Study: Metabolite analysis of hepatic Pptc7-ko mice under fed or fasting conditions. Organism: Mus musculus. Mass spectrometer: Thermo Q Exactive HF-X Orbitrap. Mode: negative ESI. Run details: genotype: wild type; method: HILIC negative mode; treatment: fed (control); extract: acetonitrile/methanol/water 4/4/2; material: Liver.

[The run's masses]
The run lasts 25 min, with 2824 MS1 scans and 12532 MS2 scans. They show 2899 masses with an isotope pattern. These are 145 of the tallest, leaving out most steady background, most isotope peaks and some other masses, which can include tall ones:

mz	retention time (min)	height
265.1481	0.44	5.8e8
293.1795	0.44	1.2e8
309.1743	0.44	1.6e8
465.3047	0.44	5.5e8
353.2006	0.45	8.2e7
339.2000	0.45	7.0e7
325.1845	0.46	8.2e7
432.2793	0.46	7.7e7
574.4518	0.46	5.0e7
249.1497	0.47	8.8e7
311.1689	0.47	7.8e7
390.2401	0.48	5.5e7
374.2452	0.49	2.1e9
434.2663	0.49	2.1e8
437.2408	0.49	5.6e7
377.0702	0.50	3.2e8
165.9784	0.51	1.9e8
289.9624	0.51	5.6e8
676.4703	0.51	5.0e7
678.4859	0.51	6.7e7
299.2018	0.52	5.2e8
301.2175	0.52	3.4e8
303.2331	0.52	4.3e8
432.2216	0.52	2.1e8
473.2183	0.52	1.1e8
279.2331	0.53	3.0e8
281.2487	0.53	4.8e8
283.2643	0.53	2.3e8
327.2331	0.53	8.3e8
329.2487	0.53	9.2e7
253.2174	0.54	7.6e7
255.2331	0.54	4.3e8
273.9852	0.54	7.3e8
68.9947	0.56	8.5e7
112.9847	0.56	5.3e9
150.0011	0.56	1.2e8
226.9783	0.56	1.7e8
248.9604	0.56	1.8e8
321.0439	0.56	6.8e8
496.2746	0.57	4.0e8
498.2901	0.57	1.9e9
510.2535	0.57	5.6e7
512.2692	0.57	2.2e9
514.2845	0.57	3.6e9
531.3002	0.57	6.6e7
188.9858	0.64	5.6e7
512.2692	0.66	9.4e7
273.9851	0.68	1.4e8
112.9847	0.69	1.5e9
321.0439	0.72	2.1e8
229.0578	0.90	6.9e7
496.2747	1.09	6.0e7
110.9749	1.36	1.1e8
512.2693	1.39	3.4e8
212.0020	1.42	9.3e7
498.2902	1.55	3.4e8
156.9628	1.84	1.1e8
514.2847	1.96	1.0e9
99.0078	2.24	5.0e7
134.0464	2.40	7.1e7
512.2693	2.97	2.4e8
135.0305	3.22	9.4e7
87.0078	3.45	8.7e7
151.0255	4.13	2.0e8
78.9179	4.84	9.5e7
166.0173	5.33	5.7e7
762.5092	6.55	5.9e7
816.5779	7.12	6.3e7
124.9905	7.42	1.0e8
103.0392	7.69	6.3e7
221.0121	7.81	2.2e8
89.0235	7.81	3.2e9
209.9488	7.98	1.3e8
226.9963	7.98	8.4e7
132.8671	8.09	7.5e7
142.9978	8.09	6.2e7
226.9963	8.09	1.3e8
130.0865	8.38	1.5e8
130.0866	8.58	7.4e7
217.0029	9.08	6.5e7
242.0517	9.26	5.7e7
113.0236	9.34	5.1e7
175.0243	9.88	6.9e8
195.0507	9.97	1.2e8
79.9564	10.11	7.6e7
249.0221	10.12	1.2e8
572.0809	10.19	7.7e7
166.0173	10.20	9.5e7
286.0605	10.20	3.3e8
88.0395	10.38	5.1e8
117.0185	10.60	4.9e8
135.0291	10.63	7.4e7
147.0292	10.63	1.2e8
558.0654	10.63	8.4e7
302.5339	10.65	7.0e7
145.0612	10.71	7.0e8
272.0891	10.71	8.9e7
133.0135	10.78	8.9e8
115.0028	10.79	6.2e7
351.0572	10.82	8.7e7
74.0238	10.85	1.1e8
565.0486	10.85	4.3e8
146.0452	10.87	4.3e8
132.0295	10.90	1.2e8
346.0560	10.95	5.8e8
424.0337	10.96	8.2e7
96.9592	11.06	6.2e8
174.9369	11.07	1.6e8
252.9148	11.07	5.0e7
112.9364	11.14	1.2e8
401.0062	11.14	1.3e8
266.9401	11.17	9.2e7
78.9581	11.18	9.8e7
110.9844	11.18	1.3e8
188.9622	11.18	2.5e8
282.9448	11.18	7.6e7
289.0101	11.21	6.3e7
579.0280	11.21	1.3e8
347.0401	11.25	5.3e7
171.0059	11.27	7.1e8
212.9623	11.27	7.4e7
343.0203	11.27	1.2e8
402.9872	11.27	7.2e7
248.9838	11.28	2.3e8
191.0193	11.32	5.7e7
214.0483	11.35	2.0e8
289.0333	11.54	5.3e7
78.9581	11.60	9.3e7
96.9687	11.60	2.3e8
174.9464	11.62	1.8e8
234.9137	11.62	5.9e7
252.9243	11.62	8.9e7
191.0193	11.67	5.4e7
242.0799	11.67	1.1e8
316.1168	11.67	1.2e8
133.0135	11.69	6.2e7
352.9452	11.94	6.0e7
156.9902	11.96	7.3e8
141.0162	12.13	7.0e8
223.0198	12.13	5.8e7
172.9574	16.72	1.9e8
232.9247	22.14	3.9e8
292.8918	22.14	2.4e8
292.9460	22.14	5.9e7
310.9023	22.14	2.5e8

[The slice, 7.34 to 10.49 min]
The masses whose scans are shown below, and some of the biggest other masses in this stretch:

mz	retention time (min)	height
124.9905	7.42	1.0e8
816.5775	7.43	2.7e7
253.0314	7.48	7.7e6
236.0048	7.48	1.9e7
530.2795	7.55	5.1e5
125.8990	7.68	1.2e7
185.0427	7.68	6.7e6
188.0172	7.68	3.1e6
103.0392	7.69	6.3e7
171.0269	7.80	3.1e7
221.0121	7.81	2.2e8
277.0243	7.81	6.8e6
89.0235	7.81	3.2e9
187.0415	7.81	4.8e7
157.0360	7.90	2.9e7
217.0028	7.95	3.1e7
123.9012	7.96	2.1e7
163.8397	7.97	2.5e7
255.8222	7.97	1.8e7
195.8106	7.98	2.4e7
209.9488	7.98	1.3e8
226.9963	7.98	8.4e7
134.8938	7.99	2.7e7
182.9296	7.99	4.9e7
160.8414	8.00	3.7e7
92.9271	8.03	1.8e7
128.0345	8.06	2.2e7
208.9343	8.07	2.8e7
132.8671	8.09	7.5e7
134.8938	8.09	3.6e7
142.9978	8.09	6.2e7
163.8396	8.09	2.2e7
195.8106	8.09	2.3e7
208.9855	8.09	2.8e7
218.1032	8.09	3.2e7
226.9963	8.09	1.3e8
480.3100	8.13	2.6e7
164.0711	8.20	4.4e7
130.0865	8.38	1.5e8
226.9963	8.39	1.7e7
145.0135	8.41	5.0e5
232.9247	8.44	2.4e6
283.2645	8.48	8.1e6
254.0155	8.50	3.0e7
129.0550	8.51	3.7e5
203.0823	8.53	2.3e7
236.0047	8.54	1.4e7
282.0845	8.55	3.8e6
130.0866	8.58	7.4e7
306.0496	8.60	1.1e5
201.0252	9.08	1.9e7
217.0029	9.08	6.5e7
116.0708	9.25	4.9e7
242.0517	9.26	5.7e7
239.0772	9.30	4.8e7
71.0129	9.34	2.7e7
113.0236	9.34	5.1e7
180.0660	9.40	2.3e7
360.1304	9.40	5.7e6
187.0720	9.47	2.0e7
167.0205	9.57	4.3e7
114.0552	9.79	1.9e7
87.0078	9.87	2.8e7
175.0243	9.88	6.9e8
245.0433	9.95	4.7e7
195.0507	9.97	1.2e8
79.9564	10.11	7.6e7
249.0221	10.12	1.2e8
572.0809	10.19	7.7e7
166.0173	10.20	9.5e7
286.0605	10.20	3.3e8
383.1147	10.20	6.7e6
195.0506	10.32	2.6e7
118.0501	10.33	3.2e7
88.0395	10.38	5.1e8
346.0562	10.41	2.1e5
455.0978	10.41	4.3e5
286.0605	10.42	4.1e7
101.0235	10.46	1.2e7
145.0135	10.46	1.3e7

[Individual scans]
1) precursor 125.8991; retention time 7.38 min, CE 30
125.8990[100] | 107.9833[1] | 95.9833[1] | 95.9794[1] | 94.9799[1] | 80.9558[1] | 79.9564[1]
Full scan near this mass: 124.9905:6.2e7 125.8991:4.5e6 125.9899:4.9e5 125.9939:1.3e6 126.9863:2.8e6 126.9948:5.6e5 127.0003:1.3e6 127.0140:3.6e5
Likely inorganic or metal-containing ion. Estimated probability 0.80.

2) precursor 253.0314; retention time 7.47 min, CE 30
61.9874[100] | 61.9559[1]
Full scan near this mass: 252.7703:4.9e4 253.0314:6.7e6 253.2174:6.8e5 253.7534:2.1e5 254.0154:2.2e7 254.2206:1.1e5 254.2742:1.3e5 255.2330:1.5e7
Likely inorganic or metal-containing ion. A better scan would help confirm this. Estimated probability 0.78.

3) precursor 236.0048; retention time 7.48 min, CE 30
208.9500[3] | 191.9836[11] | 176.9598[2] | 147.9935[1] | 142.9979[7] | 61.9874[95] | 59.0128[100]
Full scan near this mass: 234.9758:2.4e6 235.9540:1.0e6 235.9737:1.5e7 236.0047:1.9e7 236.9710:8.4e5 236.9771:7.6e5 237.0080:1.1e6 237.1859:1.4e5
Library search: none. Formula candidates: C6H6NO9- 0.78; C7H10NO4S2- 0.22. Assuming C6H6NO9-: assigned ions: 142.9979 C5H3O5-, 59.0128 C2H3O2-.

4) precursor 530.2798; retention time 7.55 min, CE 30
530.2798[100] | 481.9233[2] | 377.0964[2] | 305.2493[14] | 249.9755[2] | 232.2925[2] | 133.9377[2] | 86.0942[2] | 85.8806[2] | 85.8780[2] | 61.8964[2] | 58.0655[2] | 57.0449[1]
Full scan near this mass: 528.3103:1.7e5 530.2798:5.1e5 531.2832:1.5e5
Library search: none. No confident formula.

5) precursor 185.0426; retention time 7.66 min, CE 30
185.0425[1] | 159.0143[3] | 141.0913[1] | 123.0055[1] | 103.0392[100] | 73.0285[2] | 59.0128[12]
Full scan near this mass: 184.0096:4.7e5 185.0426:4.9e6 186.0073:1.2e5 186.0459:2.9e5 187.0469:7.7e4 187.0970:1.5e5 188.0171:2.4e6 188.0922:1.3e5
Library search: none. No confident formula.

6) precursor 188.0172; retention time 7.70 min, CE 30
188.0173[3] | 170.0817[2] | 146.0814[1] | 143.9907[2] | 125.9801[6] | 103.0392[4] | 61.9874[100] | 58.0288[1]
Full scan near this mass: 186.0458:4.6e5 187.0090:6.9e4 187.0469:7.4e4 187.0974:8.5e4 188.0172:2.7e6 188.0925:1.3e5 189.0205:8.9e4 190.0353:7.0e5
Likely inorganic or metal-containing ion. Estimated probability 0.80.

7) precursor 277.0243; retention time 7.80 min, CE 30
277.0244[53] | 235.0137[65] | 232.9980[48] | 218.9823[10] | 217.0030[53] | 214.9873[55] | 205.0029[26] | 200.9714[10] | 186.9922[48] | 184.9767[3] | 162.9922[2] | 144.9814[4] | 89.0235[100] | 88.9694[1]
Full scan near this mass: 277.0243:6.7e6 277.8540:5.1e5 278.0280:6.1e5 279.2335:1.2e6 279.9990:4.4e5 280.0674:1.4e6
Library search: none. Formula candidates: C6H15O8P2- 0.71; C7H9N4O6S- 0.14. Top candidate: [M-H]- of C6H16O8P2. Assuming C6H15O8P2-: fragment formulas: 235.0137 C4H13O7P2-, 232.9980 C4H11O7P2-, 218.9823 C3H9O7P2-, 217.0030 C4H11O6P2-, 214.9873 C4H9O6P2-, 205.0029 C3H11O6P2-, 200.9714 C3H7O6P2-, 186.9922 C3H9O5P2-, 144.9814 CH7O4P2-, 89.0235 C3H5O3-. Precursor loses C2H4O2 to 217.0030.

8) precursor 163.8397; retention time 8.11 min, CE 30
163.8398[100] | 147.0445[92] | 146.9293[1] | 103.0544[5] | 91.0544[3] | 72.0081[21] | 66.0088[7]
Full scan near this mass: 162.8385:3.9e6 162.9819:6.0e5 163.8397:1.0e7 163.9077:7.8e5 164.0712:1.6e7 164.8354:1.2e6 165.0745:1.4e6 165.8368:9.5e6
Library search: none. No confident formula. The spectrum may be mixed.

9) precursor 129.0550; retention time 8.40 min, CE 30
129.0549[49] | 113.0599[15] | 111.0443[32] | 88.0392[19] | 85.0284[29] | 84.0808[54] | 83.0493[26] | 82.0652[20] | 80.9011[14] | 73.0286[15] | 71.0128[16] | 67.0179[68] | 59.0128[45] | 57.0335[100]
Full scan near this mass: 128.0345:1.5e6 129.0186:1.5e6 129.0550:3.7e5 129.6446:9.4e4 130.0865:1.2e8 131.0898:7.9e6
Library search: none. No confident formula. Precursor loses H2O to 111.0443. The spectrum may be mixed.

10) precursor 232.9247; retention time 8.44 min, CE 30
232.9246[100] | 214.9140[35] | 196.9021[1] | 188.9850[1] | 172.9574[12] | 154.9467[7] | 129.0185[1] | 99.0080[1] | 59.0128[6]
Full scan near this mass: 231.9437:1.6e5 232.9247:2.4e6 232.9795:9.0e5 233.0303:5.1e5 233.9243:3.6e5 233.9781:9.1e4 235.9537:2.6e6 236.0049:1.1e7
Likely inorganic or metal-containing ion. Estimated probability 0.80.

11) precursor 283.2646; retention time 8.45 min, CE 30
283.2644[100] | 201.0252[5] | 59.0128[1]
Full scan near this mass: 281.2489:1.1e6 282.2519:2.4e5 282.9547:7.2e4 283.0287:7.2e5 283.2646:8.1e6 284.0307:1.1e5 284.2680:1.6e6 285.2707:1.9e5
The ion is C18H35O2-.

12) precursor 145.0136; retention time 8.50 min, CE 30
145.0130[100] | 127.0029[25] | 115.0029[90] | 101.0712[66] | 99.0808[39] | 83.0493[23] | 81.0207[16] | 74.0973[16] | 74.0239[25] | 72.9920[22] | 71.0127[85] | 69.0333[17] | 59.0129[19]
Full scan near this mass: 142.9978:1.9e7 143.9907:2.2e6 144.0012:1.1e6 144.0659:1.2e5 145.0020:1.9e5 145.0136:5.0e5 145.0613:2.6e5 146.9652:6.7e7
Best ion formula, uncertain: C5H5O5-. Estimated probability 0.84. The spectrum may be mixed.
Assigned peaks:
- 145.0130 = precursor
- 127.0029 = C5H3O4- (loss of H2O)
- 115.0029 = C4H3O4- (loss of CH2O)
- 72.9920 = C2HO3- (loss of C3H4O2)
- 71.0127 = C3H3O2- (loss of C2H2O3)
- 59.0129 = C2H3O2- (loss of C3H2O3)

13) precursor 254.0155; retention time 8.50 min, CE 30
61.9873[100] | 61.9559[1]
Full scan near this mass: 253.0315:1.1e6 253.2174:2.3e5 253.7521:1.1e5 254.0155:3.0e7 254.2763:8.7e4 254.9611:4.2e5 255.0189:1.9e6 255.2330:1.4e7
Best ion formula, uncertain: C6H8NO10-. Estimated probability 0.51.

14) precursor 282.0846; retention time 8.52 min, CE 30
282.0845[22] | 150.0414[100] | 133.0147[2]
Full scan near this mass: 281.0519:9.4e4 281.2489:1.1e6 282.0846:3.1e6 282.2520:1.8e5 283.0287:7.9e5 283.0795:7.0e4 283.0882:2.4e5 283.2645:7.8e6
[M-H]- of C10H13N5O5; best candidate, uncertain: Guanosine, Nc1nc2c(ncn2C2OC(CO)C(O)C2O)c(=O)[nH]1. Estimated probability 0.65.
Assigned peaks:
- 282.0845 = precursor
- 150.0414 = C5H4N5O-
Chance of each structure for C10H13N5O5 [M-H]-:
- Guanosine, Nc1nc2c(ncn2C2OC(CO)C(O)C2O)c(=O)[nH]1 65%
- Crotonoside, Nc1nc(O)nc2c1ncn2C1OC(CO)C(O)C1O 6%
- other 29%

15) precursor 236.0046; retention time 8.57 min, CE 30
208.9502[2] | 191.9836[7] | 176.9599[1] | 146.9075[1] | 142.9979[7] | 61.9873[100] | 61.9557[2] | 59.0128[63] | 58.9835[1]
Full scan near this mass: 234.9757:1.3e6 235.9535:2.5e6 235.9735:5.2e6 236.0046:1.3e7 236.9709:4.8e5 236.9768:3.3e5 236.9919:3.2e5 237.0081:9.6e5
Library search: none. Formula candidates: C6H6NO9- 0.77; C7H10NO4S2- 0.22. Assuming C6H6NO9-: assigned ions: 142.9979 C5H3O5-, 59.0128 C2H3O2-.

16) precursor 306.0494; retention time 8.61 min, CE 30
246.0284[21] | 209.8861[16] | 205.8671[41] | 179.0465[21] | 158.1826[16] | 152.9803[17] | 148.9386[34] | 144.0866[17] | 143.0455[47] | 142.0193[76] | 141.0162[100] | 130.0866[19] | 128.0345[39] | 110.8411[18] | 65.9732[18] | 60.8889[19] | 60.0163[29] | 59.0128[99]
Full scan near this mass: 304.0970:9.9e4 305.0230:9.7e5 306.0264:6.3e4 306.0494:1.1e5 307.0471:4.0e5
Best ion formula, uncertain: C9H13N3O7P-. The call may need more than this one scan.

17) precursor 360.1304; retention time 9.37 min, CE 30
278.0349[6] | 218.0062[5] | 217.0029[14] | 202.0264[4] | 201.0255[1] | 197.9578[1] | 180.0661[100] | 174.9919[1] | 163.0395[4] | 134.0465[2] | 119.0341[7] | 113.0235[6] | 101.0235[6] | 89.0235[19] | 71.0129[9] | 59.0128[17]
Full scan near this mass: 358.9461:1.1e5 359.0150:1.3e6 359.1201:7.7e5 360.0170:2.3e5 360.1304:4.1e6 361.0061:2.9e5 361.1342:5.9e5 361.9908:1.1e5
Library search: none. No confident formula. Precursor loses C6H12O6 to 180.0661.

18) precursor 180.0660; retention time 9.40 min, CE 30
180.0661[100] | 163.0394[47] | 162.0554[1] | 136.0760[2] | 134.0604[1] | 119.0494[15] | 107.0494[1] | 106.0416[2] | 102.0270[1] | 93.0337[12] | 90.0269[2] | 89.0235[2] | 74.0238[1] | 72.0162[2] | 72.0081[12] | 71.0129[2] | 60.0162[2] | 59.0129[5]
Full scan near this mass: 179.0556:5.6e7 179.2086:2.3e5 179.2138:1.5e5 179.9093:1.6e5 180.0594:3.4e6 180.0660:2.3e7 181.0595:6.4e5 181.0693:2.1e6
Level 2: Tyrosine | C9H11NO3 | [M-H]- | NC(Cc1ccc(O)cc1)C(=O)O.
Assigned peaks:
- 180.0661 = precursor
- 163.0394 = C9H7O3- (loss of NH3)
- 162.0554 = C9H8NO2- (loss of H2O)
- 136.0760 = C8H10NO- (loss of CO2)
- 134.0604 = C8H8NO- (loss of CH2O2)
- 119.0494 = C8H7O- (loss of CH3NO2)
- 107.0494 = C7H7O- from *Cc1ccc(O)cc1
- 93.0337 = C6H5O- from *c1ccc(O)cc1
- 74.0238 = C2H4NO2- glycinate
- 72.0081 = C2H2NO2-

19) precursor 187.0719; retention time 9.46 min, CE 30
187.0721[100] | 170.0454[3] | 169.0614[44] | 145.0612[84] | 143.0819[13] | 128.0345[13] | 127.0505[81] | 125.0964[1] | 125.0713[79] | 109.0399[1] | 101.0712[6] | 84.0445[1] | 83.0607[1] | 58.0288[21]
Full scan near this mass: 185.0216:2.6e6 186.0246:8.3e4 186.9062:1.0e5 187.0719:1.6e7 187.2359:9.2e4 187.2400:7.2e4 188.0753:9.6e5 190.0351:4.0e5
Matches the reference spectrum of Aceglutamide. Formula C7H12N2O4, ion [M-H]-, structure CC(O)=NC(CCC(=N)O)C(=O)O.
Assigned peaks:
- 187.0721 = precursor
- 170.0454 = C7H8NO4- (loss of NH3)
- 169.0614 = C7H9N2O3- (loss of H2O)
- 145.0612 = C5H9N2O3- (loss of C2H2O)
- 143.0819 = C6H11N2O2- (loss of CO2)
- 128.0345 = C5H6NO3- (loss of C2H5NO)
- 127.0505 = C5H7N2O2- (loss of C2H4O2)
- 125.0713 = C6H9N2O- (loss of CH2O3)
- 109.0399 = C5H5N2O- (loss of C2H6O3)
- 101.0712 = C4H9N2O- (loss of C3H2O3)
- 84.0445 = C4H6NO-
- 83.0607 = C4H7N2-
- 58.0288 = C2H4NO-

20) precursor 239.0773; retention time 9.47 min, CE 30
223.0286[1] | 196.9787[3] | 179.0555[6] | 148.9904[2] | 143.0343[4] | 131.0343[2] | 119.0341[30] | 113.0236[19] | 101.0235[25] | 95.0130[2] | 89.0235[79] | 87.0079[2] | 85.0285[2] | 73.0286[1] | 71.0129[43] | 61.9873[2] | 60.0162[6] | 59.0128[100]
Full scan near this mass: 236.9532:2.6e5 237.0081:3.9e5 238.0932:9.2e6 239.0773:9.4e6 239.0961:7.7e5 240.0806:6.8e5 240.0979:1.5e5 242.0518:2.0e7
The ion is C8H15O8-. Estimated probability 0.99.
Assigned peaks:
- 179.0555 = C6H11O6- (loss of C2H4O2)
- 119.0341 = C4H7O4-
- 113.0236 = C5H5O3-
- 101.0235 = C4H5O3-
- 89.0235 = C3H5O3-
- 71.0129 = C3H3O2-
- 59.0128 = C2H3O2-

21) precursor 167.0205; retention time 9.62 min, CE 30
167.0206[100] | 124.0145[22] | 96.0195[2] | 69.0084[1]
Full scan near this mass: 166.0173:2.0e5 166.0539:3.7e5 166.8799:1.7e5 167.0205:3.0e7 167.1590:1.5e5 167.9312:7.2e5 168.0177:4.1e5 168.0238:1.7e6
[M-H]- of C5H4N4O3: Uric acid, O=c1[nH]c(=O)c2[nH]c(O)nc2[nH]1. Estimated probability 0.96. Class: Imidazopyrimidines.
Assigned peaks:
- 167.0206 = precursor
- 124.0145 = C4H2N3O2- (loss of HNCO)
- 96.0195 = C3H2N3O- (loss of C2HNO2)
Chance of each structure for C5H4N4O3 [M-H]-:
- Uric acid, O=c1[nH]c(=O)c2[nH]c(O)nc2[nH]1 96%
- other 4%

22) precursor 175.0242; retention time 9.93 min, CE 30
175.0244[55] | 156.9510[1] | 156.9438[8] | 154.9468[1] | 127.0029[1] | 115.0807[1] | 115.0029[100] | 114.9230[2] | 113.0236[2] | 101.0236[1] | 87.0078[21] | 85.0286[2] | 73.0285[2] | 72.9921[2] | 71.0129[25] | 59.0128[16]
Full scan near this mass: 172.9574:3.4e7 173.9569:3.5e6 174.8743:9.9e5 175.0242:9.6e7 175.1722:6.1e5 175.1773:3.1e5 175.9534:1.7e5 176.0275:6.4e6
[M-H]- of Ascorbic acid (C6H8O6); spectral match. O=C1OC(C(O)CO)C(O)=C1O The spectrum does not separate it from OCC(O)c1oc(O)c(O)c1O. Class: Organoheterocyclic compounds / Dihydrofurans.
Assigned peaks:
- 175.0244 = precursor
- 115.0029 = C4H3O4- (loss of C2H4O2)
- 113.0236 = C5H5O3- (loss of CH2O3)
- 87.0078 = C3H3O3- (loss of C3H4O3)
- 85.0286 = C4H5O2- (loss of C2H2O4)
- 73.0285 = C3H5O2-
- 72.9921 = C2HO3-
- 71.0129 = C3H3O2-
- 59.0128 = C2H3O2-

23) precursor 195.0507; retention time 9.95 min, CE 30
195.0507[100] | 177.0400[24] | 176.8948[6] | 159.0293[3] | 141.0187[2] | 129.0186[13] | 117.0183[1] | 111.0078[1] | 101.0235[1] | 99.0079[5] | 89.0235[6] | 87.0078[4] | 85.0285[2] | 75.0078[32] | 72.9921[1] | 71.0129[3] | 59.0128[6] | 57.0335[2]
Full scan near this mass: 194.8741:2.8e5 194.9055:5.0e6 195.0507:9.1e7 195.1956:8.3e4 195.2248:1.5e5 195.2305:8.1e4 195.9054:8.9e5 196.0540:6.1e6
[M-H]- of C6H12O7. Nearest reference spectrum Gluconic acid, O=C(O)C(O)C(O)C(O)C(O)CO; the fit is partial, so an isomer is as likely. Class: Organic oxygen compounds / Organooxygen compounds.
Assigned peaks:
- 195.0507 = precursor
- 177.0400 = C6H9O6- (loss of H2O)
- 159.0293 = C6H7O5- (loss of 2 H2O)
- 141.0187 = C6H5O4- (loss of 3 H2O)
- 129.0186 = C5H5O4-
- 111.0078 = C5H3O3-
- 101.0235 = C4H5O3- (loss of C2H6O4)
- 99.0079 = C4H3O3-
- 89.0235 = C3H5O3-
- 87.0078 = C3H3O3-
- 85.0285 = C4H5O2-
- 75.0078 = C2H3O3-
- 72.9921 = C2HO3-
- 71.0129 = C3H3O2-
- 59.0128 = C2H3O2-
- 57.0335 = C3H5O-

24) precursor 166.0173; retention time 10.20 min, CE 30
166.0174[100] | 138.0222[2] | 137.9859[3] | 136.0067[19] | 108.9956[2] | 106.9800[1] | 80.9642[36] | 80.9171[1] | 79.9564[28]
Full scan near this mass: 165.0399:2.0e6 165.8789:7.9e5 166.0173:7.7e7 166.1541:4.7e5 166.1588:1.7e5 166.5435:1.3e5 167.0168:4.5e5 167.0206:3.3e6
The ion is C4H8NO4S-. Estimated probability 1.00. Class: Organic sulfonic acids and derivatives.
Assigned peaks:
- 166.0174 = precursor
- 138.0222 = C3H8NO3S- (loss of CO)
- 137.9859 = C2H4NO4S- (loss of C2H4)
- 136.0067 = C3H6NO3S- (loss of CH2O)
- 108.9956 = C2H5O3S- (loss of C2H3NO)
- 80.9642 = HO3S- (loss of C4H7NO)

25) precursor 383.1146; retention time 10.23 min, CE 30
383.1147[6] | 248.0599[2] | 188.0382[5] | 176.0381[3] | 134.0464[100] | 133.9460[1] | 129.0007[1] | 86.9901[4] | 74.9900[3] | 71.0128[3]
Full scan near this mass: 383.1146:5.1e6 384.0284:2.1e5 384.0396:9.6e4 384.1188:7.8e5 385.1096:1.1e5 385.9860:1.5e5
S-adenosylhomocysteine, C14H20N6O5S, [M-H]-, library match (level 2). SMILES Nc1ncnc2c1ncn2C1OC(CSCCC(N)C(=O)O)C(O)C1O.
Assigned peaks:
- 383.1147 = precursor
- 248.0599 = C10H10N5OS-
- 188.0382 = C7H10NO3S-
- 176.0381 = C6H10NO3S-
- 134.0464 = C5H4N5- deprotonated adenine
- 129.0007 = C5H5O2S-
- 86.9901 = C3H3OS-
- 74.9900 = C2H3OS-
- 71.0128 = C3H3O2-

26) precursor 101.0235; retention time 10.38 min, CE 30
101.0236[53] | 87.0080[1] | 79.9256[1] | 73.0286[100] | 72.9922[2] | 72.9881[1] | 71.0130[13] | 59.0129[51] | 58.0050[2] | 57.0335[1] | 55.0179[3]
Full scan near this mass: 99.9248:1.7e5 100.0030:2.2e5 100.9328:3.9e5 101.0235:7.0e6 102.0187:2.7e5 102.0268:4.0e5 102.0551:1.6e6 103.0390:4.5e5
The ion is C4H5O3-. Estimated probability 0.91.
Assigned peaks:
- 101.0236 = precursor
- 73.0286 = C3H5O2- (loss of CO)
- 71.0130 = C3H3O2- (loss of CH2O)
- 59.0129 = C2H3O2- (loss of C2H2O)

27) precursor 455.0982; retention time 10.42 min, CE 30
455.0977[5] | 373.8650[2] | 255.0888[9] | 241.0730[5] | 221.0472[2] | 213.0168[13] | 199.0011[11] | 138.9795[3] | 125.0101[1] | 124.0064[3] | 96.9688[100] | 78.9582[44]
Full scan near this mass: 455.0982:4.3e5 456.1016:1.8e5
[M-H]-, C17H21N4O9P, Cc1cc2nc3c(=O)[nH]c(=O)nc-3n(CC(O)C(O)C(O)COP(=O)(O)O)c2cc1C, flavin mononucleotide [level 2].
Assigned peaks:
- 455.0977 = precursor
- 255.0888 = C11H16N2O3P-
- 138.9795 = C2H4O5P-
- 96.9688 = H2O4P- dihydrogen phosphate
- 78.9582 = O3P- metaphosphate

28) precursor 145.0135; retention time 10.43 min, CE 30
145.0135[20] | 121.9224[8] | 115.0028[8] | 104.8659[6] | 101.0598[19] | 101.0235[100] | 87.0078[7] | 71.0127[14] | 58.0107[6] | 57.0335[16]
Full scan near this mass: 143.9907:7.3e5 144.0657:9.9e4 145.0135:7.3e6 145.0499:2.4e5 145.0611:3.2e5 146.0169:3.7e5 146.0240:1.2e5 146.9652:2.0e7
The ion is C5H5O5-. Estimated probability 1.00.
Assigned peaks:
- 145.0135 = precursor
- 115.0028 = C4H3O4- (loss of CH2O)
- 101.0235 = C4H5O3- (loss of CO2)
- 87.0078 = C3H3O3- (loss of C2H2O2)
- 71.0127 = C3H3O2- (loss of C2H2O3)
- 57.0335 = C3H5O- (loss of C2O4)

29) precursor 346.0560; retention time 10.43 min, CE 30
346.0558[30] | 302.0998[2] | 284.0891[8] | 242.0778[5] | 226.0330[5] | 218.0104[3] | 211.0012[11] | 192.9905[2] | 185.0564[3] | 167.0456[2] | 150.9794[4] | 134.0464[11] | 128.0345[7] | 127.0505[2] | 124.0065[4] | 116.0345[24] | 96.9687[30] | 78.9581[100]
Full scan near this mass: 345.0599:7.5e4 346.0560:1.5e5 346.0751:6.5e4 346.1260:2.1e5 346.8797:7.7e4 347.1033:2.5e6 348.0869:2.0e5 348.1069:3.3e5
Likely inorganic or metal-containing ion. Estimated probability 0.80. The spectrum may be mixed.

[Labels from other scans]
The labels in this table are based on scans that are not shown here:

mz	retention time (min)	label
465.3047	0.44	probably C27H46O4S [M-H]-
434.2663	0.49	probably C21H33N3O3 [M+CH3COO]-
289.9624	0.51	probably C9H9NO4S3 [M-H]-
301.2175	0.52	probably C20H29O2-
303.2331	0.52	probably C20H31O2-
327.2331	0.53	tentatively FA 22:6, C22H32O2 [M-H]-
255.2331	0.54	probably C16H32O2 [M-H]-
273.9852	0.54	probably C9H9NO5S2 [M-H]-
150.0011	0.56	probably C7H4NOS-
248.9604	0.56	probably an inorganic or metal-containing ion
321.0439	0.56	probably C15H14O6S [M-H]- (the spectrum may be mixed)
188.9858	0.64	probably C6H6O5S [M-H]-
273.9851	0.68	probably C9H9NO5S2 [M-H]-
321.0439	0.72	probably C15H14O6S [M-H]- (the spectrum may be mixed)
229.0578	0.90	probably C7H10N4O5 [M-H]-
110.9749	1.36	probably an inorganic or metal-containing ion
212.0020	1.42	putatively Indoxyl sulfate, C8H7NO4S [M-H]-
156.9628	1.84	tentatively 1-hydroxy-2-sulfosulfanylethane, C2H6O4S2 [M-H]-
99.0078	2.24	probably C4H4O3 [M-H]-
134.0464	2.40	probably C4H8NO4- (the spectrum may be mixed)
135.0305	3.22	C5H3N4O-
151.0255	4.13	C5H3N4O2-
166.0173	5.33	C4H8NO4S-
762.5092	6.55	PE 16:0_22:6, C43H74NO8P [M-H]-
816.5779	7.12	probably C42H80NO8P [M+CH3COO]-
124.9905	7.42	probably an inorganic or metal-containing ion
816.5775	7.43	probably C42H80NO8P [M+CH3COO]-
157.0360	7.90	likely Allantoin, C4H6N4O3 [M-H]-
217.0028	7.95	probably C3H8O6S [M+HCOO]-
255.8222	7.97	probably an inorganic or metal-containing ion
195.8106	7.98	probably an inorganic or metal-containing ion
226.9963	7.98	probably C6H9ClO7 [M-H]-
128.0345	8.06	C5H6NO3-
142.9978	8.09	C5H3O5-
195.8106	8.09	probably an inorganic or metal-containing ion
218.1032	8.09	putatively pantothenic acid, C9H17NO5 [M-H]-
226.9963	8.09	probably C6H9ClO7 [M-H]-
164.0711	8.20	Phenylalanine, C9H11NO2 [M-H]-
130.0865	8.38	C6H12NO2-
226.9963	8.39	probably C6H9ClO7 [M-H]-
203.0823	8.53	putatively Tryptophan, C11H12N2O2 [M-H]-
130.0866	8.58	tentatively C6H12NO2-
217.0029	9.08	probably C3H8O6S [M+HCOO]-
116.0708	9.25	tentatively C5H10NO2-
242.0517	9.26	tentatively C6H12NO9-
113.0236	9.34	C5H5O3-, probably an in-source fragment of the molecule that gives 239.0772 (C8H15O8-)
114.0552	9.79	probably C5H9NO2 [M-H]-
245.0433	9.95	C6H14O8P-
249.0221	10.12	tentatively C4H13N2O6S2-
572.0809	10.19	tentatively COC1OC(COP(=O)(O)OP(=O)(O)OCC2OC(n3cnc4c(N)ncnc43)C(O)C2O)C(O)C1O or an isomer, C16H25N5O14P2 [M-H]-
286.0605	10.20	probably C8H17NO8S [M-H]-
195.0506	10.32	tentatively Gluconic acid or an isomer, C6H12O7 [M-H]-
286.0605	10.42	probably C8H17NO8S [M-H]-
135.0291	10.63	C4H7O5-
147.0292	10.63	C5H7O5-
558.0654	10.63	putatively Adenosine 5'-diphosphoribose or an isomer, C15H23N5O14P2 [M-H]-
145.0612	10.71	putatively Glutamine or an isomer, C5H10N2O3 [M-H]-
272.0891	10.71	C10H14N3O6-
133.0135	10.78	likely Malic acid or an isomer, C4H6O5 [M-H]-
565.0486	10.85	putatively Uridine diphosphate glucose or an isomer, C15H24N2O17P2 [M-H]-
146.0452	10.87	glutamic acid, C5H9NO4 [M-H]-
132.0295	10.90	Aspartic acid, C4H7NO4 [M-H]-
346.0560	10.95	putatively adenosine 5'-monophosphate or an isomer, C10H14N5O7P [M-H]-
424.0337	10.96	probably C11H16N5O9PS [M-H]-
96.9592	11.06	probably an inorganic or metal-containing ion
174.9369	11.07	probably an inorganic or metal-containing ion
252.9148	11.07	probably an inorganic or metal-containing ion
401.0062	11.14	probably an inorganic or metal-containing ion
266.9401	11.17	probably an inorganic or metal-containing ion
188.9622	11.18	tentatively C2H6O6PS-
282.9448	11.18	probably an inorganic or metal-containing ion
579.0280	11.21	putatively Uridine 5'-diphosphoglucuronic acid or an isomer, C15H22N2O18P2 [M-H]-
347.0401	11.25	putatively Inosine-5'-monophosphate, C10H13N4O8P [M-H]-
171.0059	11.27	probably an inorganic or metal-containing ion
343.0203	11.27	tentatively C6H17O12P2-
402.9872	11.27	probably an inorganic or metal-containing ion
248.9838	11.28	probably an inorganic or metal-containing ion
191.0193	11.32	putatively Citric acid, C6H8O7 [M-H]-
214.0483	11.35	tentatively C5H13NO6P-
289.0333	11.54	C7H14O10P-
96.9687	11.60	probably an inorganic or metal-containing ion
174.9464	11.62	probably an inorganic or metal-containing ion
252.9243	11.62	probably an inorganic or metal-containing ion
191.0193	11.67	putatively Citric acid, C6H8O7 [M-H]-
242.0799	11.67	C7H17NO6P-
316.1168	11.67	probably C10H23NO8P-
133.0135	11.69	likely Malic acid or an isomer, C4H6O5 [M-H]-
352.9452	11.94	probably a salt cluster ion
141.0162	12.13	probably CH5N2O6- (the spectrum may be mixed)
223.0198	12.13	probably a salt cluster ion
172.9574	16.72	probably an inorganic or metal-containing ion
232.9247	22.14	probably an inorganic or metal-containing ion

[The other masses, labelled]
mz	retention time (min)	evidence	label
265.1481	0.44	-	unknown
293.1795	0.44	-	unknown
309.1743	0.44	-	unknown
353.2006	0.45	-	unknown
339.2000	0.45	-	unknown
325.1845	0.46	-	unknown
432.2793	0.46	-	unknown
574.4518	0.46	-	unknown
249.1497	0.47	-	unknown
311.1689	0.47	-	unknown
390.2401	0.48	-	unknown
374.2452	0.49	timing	probably [M-H]- of the molecule that gives 434.2663 (C21H33N3O3)
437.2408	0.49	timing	probably [M+NO3]- of the molecule that gives 434.2663 (C21H33N3O3)
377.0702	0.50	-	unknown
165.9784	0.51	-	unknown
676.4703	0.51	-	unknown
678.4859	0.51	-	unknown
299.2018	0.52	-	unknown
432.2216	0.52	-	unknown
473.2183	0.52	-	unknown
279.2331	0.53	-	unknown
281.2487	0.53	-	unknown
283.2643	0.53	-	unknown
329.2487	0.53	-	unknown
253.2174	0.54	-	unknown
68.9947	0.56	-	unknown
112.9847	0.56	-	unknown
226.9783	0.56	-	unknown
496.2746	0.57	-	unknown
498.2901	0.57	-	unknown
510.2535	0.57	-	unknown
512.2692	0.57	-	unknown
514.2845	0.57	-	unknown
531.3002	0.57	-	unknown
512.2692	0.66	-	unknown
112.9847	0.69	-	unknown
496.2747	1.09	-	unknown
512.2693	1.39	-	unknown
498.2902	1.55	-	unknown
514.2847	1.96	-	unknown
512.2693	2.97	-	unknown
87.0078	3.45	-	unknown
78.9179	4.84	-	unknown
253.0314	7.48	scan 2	probably an inorganic or metal-containing ion
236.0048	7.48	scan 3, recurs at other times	unknown (perhaps background, or a peak's tail)
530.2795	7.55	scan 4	unknown
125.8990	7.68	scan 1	probably an inorganic or metal-containing ion
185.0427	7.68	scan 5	unknown
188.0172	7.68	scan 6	probably an inorganic or metal-containing ion
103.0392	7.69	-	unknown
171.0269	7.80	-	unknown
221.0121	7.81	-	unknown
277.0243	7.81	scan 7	unknown
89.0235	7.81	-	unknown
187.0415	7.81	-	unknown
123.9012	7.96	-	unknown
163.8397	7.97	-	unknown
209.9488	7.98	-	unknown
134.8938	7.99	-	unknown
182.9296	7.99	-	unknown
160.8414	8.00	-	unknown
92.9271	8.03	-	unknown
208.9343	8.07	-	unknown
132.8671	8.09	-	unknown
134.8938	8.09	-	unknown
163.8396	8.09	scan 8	unknown
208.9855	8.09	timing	probably [M-H-H2O]- of the molecule that gives 226.9963 (C6H9ClO7)
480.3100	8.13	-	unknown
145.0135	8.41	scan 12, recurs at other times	tentatively C5H5O5- (the spectrum may be mixed) (perhaps background, or a peak's tail)
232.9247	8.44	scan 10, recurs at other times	probably an inorganic or metal-containing ion (perhaps background, or a peak's tail)
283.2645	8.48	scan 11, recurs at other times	probably C18H35O2- (perhaps background, or a peak's tail)
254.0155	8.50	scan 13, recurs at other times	tentatively C6H8NO10- (perhaps background, or a peak's tail)
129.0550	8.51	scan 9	unknown
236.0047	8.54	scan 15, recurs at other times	unknown (perhaps background, or a peak's tail)
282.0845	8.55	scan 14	tentatively Guanosine, C10H13N5O5 [M-H]-
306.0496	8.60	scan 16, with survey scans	probably an isotope peak of 304.0523, and not the ion that its scan alone suggests
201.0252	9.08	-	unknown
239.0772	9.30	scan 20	C8H15O8-
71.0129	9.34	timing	probably an in-source fragment of the molecule that gives 239.0772 (C8H15O8-)
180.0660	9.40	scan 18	putatively Tyrosine, C9H11NO3 [M-H]-
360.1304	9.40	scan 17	unknown
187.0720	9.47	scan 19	putatively Aceglutamide, C7H12N2O4 [M-H]-
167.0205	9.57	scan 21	Uric acid, C5H4N4O3 [M-H]-
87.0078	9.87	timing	probably an in-source fragment of the molecule that gives 175.0243 (putatively Ascorbic acid or an isomer)
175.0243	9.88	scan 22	putatively Ascorbic acid or an isomer, C6H8O6 [M-H]-
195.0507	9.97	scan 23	tentatively Gluconic acid or an isomer, C6H12O7 [M-H]-
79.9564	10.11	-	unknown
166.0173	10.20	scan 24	C4H8NO4S-
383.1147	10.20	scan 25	putatively S-adenosylhomocysteine, C14H20N6O5S [M-H]-
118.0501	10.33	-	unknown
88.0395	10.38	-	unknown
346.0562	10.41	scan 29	probably an inorganic or metal-containing ion
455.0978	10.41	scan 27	putatively flavin mononucleotide, C17H21N4O9P [M-H]-
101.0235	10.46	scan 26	C4H5O3-
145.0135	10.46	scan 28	C5H5O5-
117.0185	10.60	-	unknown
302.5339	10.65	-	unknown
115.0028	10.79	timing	probably [M-H-H2O]- of the molecule that gives 133.0135 (likely Malic acid or an isomer)
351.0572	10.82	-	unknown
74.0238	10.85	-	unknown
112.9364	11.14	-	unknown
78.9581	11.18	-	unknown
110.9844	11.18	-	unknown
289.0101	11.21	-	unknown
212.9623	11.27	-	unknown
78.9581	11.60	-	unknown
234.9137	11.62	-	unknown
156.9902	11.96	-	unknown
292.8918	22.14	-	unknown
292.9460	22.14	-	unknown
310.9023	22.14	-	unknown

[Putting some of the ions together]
- At 0.49 min, 3 masses probably come from one molecule, C21H33N3O3: 434.2663 [M+CH3COO]-, 374.2452 [M-H]- and 437.2408 [M+NO3]-.
- At 8.09 min, 2 masses probably come from one molecule, C6H9ClO7: 226.9963 [M-H]- and 208.9855 [M-H-H2O]-.
- At 9.88 min, 2 masses probably come from one molecule, putatively Ascorbic acid or an isomer (C6H8O6): 175.0243 [M-H]- and 87.0078 fragment.
- At 10.78 min, 2 masses probably come from one molecule, likely Malic acid or an isomer (C4H6O5): 133.0135 [M-H]- and 115.0028 [M-H-H2O]-.